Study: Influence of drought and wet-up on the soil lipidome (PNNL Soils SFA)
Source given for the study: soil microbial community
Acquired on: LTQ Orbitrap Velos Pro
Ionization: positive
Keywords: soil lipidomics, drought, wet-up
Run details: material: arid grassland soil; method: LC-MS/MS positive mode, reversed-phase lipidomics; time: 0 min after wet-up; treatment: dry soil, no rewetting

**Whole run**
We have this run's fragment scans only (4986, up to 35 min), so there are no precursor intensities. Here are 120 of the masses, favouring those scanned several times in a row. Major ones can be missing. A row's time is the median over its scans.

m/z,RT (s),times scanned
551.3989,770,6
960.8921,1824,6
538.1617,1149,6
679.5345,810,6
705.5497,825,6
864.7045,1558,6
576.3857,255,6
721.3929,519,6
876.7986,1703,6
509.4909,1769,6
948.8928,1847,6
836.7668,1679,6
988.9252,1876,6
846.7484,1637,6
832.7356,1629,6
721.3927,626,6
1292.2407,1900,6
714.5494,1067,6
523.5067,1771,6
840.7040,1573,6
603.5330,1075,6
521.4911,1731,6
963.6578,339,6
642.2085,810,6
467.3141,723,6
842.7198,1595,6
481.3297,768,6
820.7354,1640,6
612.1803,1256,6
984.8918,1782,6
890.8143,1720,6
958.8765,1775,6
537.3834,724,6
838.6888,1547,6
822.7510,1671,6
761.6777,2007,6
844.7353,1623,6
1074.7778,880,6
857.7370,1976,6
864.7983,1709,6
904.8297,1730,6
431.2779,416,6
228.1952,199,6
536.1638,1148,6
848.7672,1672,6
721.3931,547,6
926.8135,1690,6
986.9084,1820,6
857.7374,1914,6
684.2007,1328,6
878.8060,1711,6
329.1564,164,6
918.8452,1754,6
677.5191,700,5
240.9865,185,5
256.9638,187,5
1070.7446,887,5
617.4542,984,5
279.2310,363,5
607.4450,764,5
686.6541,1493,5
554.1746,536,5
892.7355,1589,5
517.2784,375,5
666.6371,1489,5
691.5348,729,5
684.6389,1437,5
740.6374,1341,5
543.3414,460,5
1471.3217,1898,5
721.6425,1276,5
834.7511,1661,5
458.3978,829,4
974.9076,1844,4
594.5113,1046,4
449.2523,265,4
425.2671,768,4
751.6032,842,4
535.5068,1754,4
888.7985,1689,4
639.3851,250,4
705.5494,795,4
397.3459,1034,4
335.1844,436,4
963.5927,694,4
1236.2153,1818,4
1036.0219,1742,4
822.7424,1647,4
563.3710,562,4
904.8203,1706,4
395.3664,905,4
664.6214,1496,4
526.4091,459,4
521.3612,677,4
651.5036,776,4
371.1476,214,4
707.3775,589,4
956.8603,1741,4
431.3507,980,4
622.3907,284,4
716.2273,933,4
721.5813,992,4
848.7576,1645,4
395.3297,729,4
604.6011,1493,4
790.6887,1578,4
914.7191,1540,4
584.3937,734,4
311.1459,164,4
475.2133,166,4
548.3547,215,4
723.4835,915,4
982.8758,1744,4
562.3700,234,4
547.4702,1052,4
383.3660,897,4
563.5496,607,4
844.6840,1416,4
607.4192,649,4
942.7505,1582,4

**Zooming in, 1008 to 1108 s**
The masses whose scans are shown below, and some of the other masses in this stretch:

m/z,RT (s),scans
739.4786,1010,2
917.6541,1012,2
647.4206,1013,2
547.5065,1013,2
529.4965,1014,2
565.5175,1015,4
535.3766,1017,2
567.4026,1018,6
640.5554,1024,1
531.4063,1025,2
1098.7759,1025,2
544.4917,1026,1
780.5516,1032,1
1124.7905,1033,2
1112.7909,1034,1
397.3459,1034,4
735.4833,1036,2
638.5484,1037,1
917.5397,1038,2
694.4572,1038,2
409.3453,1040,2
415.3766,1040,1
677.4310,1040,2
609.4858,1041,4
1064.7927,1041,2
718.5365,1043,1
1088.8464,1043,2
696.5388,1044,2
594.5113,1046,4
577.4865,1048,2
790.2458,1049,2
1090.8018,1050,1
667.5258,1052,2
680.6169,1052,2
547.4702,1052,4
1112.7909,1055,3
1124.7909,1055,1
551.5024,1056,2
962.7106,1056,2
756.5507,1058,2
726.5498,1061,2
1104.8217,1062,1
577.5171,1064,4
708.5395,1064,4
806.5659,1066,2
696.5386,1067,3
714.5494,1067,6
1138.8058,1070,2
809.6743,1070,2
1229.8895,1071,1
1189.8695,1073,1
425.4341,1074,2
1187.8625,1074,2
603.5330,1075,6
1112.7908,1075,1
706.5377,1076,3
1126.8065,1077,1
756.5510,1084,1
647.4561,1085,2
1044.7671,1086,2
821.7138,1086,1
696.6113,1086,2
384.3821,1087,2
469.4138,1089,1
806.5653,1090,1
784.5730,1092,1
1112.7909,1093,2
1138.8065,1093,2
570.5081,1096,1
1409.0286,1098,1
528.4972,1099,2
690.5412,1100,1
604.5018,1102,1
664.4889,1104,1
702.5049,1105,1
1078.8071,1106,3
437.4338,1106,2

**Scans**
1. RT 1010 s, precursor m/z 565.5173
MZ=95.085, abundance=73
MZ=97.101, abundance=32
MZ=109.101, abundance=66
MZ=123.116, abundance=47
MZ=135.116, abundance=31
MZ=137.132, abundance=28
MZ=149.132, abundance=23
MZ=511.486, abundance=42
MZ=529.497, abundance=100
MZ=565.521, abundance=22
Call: Ion formula C36H69O4+; adduct and structure open. Estimated probability 1.00. Class: Fatty Acyls.
Annotated peaks: 565.521 C36H69O4+ (precursor) | 529.497 C36H65O2+ (2 H2O lost) | 511.486 C36H63O+ (3 H2O lost) | 149.132 C11H17+ | 137.132 C10H17+ | 135.116 C10H15+ | 123.116 C9H15+ | 109.101 C8H13+ | 97.101 C7H13+ | 95.085 C7H11+

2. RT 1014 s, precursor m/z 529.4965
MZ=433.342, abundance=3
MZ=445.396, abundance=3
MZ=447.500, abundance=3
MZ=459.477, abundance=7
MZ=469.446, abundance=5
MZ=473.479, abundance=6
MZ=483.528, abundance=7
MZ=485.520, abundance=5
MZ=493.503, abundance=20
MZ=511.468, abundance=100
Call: Best ion formula, uncertain: C36H65O2+. A better scan would help confirm this. Much of the strong signal is not assigned to this ion.

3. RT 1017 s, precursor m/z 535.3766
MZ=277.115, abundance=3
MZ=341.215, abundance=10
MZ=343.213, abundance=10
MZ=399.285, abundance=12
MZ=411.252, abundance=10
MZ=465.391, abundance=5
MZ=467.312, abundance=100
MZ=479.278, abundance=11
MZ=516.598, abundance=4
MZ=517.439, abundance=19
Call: Best ion formula, uncertain: C35H51O4+. Estimated probability 0.75. Class: Prenol lipids. A better scan would help confirm this.
Annotated peaks: 467.312 C30H43O4+ (C5H8 lost) | 411.252 C26H35O4+

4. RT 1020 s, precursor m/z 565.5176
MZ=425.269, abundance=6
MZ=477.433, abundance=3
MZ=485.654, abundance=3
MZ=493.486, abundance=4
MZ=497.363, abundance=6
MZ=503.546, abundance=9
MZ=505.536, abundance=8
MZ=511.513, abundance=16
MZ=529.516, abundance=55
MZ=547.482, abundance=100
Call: Ion formula C36H69O4+; adduct and structure open. A better scan would help confirm this. Much of the strong signal is not assigned to this ion.

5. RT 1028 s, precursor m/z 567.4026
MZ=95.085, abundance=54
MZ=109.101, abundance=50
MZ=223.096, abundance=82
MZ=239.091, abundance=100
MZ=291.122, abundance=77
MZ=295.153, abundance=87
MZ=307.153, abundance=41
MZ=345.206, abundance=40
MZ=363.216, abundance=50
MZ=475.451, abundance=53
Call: Ion C36H55O5+, likely [M+H]+ of C36H54O5; structure open. Estimated probability 0.89. Class: Prenol lipids.
Annotated peaks: 363.216 C21H31O5+ | 345.206 C21H29O4+ | 307.153 C17H23O5+ | 295.153 C16H23O5+ | 291.122 C16H19O5+ | 239.091 C12H15O5+ | 223.096 C12H15O4+ | 109.101 C8H13+ | 95.085 C7H11+

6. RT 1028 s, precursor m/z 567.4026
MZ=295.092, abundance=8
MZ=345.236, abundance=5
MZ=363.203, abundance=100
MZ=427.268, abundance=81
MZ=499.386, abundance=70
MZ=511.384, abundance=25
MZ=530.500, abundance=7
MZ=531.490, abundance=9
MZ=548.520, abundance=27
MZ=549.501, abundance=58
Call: Ion formula C36H55O5+; adduct and structure open. A better scan would help confirm this. Much of the strong signal is not assigned to this ion.

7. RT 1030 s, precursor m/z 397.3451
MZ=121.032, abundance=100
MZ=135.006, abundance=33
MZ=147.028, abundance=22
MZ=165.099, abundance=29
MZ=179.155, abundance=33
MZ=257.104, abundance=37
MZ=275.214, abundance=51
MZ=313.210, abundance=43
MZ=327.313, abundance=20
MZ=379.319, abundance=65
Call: Best ion formula, uncertain: C28H45O+. A better scan would help confirm this. Much of the strong signal is not assigned to this ion.

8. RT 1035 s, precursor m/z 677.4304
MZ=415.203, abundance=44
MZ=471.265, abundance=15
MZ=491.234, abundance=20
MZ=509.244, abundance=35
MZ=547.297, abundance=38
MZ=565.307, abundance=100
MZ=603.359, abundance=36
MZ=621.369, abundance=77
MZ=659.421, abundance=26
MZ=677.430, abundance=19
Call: Best ion formula, uncertain: C42H62O5P+. Estimated probability 0.51.
Annotated peaks: 677.430 C42H62O5P+ (precursor) | 659.421 C42H60O4P+ (H2O lost) | 621.369 C38H54O5P+ (C4H8 lost) | 603.359 C38H52O4P+ (C4H10O lost) | 565.307 C34H46O5P+ | 547.297 C34H44O4P+ | 509.244 C30H38O5P+ | 491.234 C30H36O4P+ | 471.265 C28H40O4P+ | 415.203 C24H32O4P+

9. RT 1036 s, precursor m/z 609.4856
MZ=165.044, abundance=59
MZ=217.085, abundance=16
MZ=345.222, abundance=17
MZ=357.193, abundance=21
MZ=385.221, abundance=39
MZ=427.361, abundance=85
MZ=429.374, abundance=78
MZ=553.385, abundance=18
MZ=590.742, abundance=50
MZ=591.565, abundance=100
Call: Best ion formula, uncertain: C40H65O4+. A better scan would help confirm this.

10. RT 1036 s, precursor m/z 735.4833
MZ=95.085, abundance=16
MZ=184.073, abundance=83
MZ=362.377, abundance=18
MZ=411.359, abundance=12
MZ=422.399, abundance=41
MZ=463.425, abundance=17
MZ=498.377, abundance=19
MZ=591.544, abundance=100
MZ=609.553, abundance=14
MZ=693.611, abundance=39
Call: By mass alone: 95.085 C7H11+.

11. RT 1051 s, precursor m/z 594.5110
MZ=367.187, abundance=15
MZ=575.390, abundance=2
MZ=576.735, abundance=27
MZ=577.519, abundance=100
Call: Likely inorganic or metal-containing ion. Estimated probability 0.65.

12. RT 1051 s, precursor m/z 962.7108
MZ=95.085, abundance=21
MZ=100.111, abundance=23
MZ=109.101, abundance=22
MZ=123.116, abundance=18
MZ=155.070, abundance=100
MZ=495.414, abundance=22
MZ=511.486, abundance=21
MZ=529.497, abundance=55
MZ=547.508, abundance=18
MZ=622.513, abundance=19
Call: By mass alone: 123.116 C9H15+, 109.101 C8H13+, 100.111 C6H14N+, 95.085 C7H11+.

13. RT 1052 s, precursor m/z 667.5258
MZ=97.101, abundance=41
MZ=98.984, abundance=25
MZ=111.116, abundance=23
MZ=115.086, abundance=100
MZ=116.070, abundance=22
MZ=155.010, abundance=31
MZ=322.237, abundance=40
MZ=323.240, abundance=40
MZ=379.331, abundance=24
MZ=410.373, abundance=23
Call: Best ion formula, uncertain: C36H76O8P+.

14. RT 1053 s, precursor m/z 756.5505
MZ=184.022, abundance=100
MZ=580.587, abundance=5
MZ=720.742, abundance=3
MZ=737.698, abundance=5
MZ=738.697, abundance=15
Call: Ion C42H79NO8P+, likely [M+H]+ of C42H78NO8P; structure open. Estimated probability 0.86. Class: Glycerophospholipids. A better scan would help confirm this.
Annotated peaks: 184.022 C7H6NO5+

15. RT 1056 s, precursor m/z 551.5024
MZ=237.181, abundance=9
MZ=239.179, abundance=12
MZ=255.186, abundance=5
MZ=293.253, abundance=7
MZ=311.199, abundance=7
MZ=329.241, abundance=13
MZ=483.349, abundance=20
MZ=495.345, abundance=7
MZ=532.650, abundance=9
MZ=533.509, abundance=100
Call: Best ion formula, uncertain: C35H67O4+. A better scan would help confirm this. Much of the strong signal is not assigned to this ion.

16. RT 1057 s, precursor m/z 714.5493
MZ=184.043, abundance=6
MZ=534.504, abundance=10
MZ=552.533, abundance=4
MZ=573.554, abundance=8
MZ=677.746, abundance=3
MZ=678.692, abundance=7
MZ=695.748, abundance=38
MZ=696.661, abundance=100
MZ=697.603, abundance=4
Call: Best ion formula, uncertain: C40H76NO9+. Another ion of the same compound would help confirm this. Much of the strong signal is not assigned to this ion.

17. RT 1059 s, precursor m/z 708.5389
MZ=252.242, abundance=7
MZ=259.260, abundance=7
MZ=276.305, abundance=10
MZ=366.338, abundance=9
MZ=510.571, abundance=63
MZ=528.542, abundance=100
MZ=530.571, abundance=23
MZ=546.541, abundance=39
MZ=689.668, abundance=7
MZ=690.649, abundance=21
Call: Ion formula C41H74NO8+; adduct and structure open. A better scan would help confirm this. Much of the strong signal is not assigned to this ion.

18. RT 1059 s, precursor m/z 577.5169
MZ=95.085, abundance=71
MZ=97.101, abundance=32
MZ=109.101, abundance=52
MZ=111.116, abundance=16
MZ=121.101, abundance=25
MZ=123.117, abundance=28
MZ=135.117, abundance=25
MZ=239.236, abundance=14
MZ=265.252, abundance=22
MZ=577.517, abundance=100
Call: Ion formula C37H69O4+; adduct and structure open. Estimated probability 1.00. Class: Glycerolipids.
Annotated peaks: 577.517 C37H69O4+ (precursor) | 265.252 C18H33O+ | 239.236 C16H31O+ | 135.117 C10H15+ | 123.117 C9H15+ | 121.101 C9H13+ | 111.116 C8H15+ | 109.101 C8H13+ | 97.101 C7H13+ | 95.085 C7H11+

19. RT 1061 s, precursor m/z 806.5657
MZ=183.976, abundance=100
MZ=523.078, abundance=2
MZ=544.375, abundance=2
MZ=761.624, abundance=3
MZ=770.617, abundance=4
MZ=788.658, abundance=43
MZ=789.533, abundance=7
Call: Best ion formula, uncertain: C46H81NO8P+. Estimated probability 0.61.

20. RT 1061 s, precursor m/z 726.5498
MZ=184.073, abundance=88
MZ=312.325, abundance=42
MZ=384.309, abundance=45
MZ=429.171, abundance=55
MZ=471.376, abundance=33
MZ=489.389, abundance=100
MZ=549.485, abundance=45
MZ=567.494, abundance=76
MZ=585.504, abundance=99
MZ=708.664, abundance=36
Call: No annotation.

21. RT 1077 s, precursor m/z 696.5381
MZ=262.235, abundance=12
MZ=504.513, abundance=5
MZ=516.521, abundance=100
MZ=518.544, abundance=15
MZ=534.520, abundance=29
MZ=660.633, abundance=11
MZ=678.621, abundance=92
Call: Likely inorganic or metal-containing ion. Estimated probability 0.80.

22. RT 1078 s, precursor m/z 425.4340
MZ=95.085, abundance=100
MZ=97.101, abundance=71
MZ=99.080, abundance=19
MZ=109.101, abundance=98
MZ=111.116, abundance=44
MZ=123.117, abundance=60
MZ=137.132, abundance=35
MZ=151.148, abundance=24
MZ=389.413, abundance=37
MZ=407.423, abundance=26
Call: Ion C28H57O2+, likely [M+H]+ of C28H56O2; structure open. Estimated probability 0.99. Class: Fatty Acyls.
Annotated peaks: 407.423 C28H55O+ (H2O lost) | 389.413 C28H53+ (2 H2O lost) | 151.148 C11H19+ | 137.132 C10H17+ | 123.117 C9H15+ | 111.116 C8H15+ | 109.101 C8H13+ | 99.080 C6H11O+ | 97.101 C7H13+ | 95.085 C7H11+

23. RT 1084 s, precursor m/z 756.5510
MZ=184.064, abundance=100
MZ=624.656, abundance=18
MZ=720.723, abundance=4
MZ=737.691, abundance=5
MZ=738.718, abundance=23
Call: Best ion formula, uncertain: C42H79NO8P+. Estimated probability 0.80. Class: Glycerophospholipids.

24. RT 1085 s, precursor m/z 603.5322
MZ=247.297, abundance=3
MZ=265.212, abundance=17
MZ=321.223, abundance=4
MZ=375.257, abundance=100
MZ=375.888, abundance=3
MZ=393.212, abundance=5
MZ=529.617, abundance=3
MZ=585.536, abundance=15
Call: Best ion formula, uncertain: C39H71O4+. A better scan would help confirm this. Much of the strong signal is not assigned to this ion.

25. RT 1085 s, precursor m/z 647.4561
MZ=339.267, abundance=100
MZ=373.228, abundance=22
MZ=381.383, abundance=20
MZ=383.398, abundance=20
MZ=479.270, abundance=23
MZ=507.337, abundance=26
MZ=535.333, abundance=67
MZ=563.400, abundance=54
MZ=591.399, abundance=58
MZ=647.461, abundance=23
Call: Best ion formula, uncertain: C42H64O3P+. Estimated probability 0.59. Class: Benzene and substituted derivatives.
Possible structures for C42H63O3P [M+H]+ (probability): 24% Irgafos 168, CC(C)(C)c1ccc(OP(Oc2ccc(C(C)(C)C)cc2C(C)(C)C)Oc2ccc(C(C)(C)C)cc2C(C)(C)C)c(C(C)(C)C)c1 | 4% tris(3,5-ditert-butylphenyl) phosphite, CC(C)(C)c1cc(OP(Oc2cc(C(C)(C)C)cc(C(C)(C)C)c2)Oc2cc(C(C)(C)C)cc(C(C)(C)C)c2)cc(C(C)(C)C)c1 | 72% not listed
Annotated peaks: 647.461 C42H64O3P+ (precursor) | 535.333 C34H48O3P+ | 479.270 C30H40O3P+

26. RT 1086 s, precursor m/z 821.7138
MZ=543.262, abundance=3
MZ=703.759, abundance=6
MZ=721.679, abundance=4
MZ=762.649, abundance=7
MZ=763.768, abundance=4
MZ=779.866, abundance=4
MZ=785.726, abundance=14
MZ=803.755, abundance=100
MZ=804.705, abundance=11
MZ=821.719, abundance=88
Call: Best ion formula, uncertain: C58H93O2+. Another ion of the same compound would help confirm this. Much of the strong signal is not assigned to this ion.

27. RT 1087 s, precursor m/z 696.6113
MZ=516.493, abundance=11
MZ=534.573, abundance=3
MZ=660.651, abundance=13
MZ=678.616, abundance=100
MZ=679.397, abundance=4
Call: Likely inorganic or metal-containing ion. Estimated probability 0.80.

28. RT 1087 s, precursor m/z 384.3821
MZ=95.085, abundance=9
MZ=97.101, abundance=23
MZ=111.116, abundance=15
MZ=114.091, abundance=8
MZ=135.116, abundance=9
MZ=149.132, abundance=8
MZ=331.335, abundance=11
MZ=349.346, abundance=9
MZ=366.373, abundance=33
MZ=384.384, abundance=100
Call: Ion formula C24H50NO2+; adduct and structure open. Estimated probability 0.99.
Annotated peaks: 384.384 C24H50NO2+ (precursor) | 366.373 C24H48NO+ (H2O lost) | 349.346 C24H45O+ (H2O + NH3 lost) | 331.335 C24H43+ (2 H2O + NH3 lost) | 149.132 C11H17+ | 135.116 C10H15+ | 114.091 C6H12NO+ | 111.116 C8H15+ | 97.101 C7H13+ | 95.085 C7H11+

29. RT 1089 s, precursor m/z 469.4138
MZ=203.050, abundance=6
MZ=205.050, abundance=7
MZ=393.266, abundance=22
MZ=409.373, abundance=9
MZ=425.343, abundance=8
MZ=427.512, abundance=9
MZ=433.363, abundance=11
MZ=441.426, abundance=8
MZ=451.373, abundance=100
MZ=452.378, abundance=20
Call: Ion formula C31H53N2O+; adduct and structure open. A better scan would help confirm this. Much of the strong signal is not assigned to this ion.

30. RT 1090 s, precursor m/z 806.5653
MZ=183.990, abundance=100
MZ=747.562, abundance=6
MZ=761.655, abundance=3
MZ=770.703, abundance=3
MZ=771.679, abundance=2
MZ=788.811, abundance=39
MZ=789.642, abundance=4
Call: Best ion formula, uncertain: C46H81NO8P+. A better scan would help confirm this.

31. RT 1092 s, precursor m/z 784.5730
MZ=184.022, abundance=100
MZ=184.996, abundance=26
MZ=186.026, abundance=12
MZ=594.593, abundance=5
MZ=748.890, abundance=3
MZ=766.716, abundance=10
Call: Best ion formula, uncertain: C44H81NO8P+. The selected precursor is its M+2 isotope peak.

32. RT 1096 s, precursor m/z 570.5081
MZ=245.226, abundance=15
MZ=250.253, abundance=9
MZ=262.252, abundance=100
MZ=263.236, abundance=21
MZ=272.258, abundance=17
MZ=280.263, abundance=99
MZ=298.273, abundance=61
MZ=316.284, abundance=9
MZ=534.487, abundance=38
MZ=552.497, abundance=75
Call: Ion C34H68NO5+, likely [M+H]+ of C34H67NO5; structure open. Estimated probability 0.97.
Annotated peaks: 552.497 C34H66NO4+ (H2O lost) | 534.487 C34H64NO3+ (2 H2O lost) | 316.284 C18H38NO3+ | 298.273 C18H36NO2+ | 280.263 C18H34NO+ | 272.258 C16H34NO2+ | 263.236 C18H31O+ | 262.252 C18H32N+ | 250.253 C17H32N+ | 245.226 C18H29+

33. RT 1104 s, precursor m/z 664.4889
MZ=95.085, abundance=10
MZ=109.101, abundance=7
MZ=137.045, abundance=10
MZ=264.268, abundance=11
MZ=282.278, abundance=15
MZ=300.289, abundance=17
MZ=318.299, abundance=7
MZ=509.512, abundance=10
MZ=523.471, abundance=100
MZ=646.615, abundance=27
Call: [M+H]+ of PE 30:0, C35H70NO8P (rule-based lipid annotation). Sum composition; the individual chains are not resolved.
Annotated peaks: 523.471 C33H63O4+ | 318.299 C18H40NO3+ | 300.289 C18H38NO2+ | 282.278 C18H36NO+ | 264.268 C18H34N+ | 109.101 C8H13+ | 95.085 C7H11+

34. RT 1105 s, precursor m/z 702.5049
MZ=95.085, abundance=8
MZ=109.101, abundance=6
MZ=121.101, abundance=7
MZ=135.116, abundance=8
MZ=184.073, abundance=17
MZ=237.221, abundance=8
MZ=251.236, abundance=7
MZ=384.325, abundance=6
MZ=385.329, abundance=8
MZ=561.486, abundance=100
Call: Ion formula C38H73NO8P+; adduct and structure open. Estimated probability 1.00. Class: Glycerophospholipids.
Annotated peaks: 561.486 C36H65O4+ | 385.329 C23H45O4+ | 384.325 C26H42NO+ | 251.236 C17H31O+ | 237.221 C16H29O+ | 184.073 C5H15NO4P+ | 135.116 C10H15+ | 121.101 C9H13+ | 109.101 C8H13+ | 95.085 C7H11+

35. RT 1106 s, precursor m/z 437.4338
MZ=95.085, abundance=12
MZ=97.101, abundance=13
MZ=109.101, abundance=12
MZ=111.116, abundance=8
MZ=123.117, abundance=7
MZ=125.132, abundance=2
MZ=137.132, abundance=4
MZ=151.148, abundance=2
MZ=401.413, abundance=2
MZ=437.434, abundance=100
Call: Ion formula C29H57O2+; adduct and structure open. Estimated probability 0.96.
Annotated peaks: 437.434 C29H57O2+ (precursor) | 401.413 C29H53+ (2 H2O lost) | 151.148 C11H19+ | 137.132 C10H17+ | 125.132 C9H17+ | 123.117 C9H15+ | 111.116 C8H15+ | 109.101 C8H13+ | 97.101 C7H13+ | 95.085 C7H11+

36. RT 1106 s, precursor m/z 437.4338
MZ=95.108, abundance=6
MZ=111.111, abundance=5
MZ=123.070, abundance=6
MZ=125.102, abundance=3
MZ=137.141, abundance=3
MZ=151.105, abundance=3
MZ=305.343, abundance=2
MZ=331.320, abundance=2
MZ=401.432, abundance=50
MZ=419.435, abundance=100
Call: Ion formula C29H57O2+; adduct and structure open. A better scan would help confirm this.

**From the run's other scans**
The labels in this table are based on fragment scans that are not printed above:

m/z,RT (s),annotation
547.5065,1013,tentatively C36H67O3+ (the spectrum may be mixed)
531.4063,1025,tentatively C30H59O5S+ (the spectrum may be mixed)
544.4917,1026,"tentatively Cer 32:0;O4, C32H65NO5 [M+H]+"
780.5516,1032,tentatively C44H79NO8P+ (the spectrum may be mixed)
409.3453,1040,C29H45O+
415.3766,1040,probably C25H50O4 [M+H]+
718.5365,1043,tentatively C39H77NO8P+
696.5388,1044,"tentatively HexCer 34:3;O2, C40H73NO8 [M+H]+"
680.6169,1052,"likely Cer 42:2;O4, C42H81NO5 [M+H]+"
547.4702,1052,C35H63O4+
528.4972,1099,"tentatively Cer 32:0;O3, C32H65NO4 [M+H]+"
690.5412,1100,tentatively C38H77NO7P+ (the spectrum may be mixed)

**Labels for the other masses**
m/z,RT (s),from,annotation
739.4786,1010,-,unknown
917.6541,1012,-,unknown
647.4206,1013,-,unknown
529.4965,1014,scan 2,tentatively C36H65O2+ (the spectrum may be mixed)
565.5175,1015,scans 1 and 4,C36H69O4+
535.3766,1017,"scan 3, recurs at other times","tentatively C35H51O4+ (perhaps background, or a peak's tail)"
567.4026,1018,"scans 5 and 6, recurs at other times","probably C36H54O5 [M+H]+ (perhaps background, or a peak's tail)"
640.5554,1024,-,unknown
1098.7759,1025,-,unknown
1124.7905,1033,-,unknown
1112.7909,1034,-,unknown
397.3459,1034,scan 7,tentatively C28H45O+ (the spectrum may be mixed)
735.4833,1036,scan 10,unknown
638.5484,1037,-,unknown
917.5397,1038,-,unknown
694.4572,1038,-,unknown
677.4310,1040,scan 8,tentatively C42H62O5P+
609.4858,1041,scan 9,tentatively C40H65O4+
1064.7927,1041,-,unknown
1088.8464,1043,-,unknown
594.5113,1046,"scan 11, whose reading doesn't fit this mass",unknown
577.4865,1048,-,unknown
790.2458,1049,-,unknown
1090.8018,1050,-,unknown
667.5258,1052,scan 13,tentatively C36H76O8P+
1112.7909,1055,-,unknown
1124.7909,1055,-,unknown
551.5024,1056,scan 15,tentatively C35H67O4+ (the spectrum may be mixed)
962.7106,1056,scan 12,unknown
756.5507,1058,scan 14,probably C42H78NO8P [M+H]+
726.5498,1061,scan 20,unknown
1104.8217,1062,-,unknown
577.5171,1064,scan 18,C37H69O4+
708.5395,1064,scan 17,probably C41H74NO8+ (the spectrum may be mixed)
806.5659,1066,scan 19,tentatively C46H81NO8P+
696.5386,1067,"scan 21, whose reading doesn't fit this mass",unknown
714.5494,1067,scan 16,tentatively C40H76NO9+ (the spectrum may be mixed)
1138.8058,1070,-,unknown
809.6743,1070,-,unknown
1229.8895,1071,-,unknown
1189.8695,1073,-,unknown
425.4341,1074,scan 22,probably C28H56O2 [M+H]+
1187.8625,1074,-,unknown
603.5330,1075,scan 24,tentatively C39H71O4+ (the spectrum may be mixed)
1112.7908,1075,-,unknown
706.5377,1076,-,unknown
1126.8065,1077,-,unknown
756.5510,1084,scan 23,tentatively C42H79NO8P+
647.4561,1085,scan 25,tentatively C42H64O3P+
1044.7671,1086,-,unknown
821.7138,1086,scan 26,tentatively C58H93O2+ (the spectrum may be mixed)
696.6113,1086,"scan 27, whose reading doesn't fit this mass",unknown
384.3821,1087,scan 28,C24H50NO2+
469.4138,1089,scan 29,probably C31H53N2O+ (the spectrum may be mixed)
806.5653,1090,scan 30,tentatively C46H81NO8P+
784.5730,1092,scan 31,perhaps an isotope peak of C44H81NO8P+
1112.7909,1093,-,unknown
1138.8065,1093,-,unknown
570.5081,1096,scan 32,probably C34H67NO5 [M+H]+
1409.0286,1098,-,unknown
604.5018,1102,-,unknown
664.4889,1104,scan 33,"PE 30:0, C35H70NO8P [M+H]+"
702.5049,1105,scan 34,C38H73NO8P+
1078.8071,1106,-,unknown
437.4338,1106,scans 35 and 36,C29H57O2+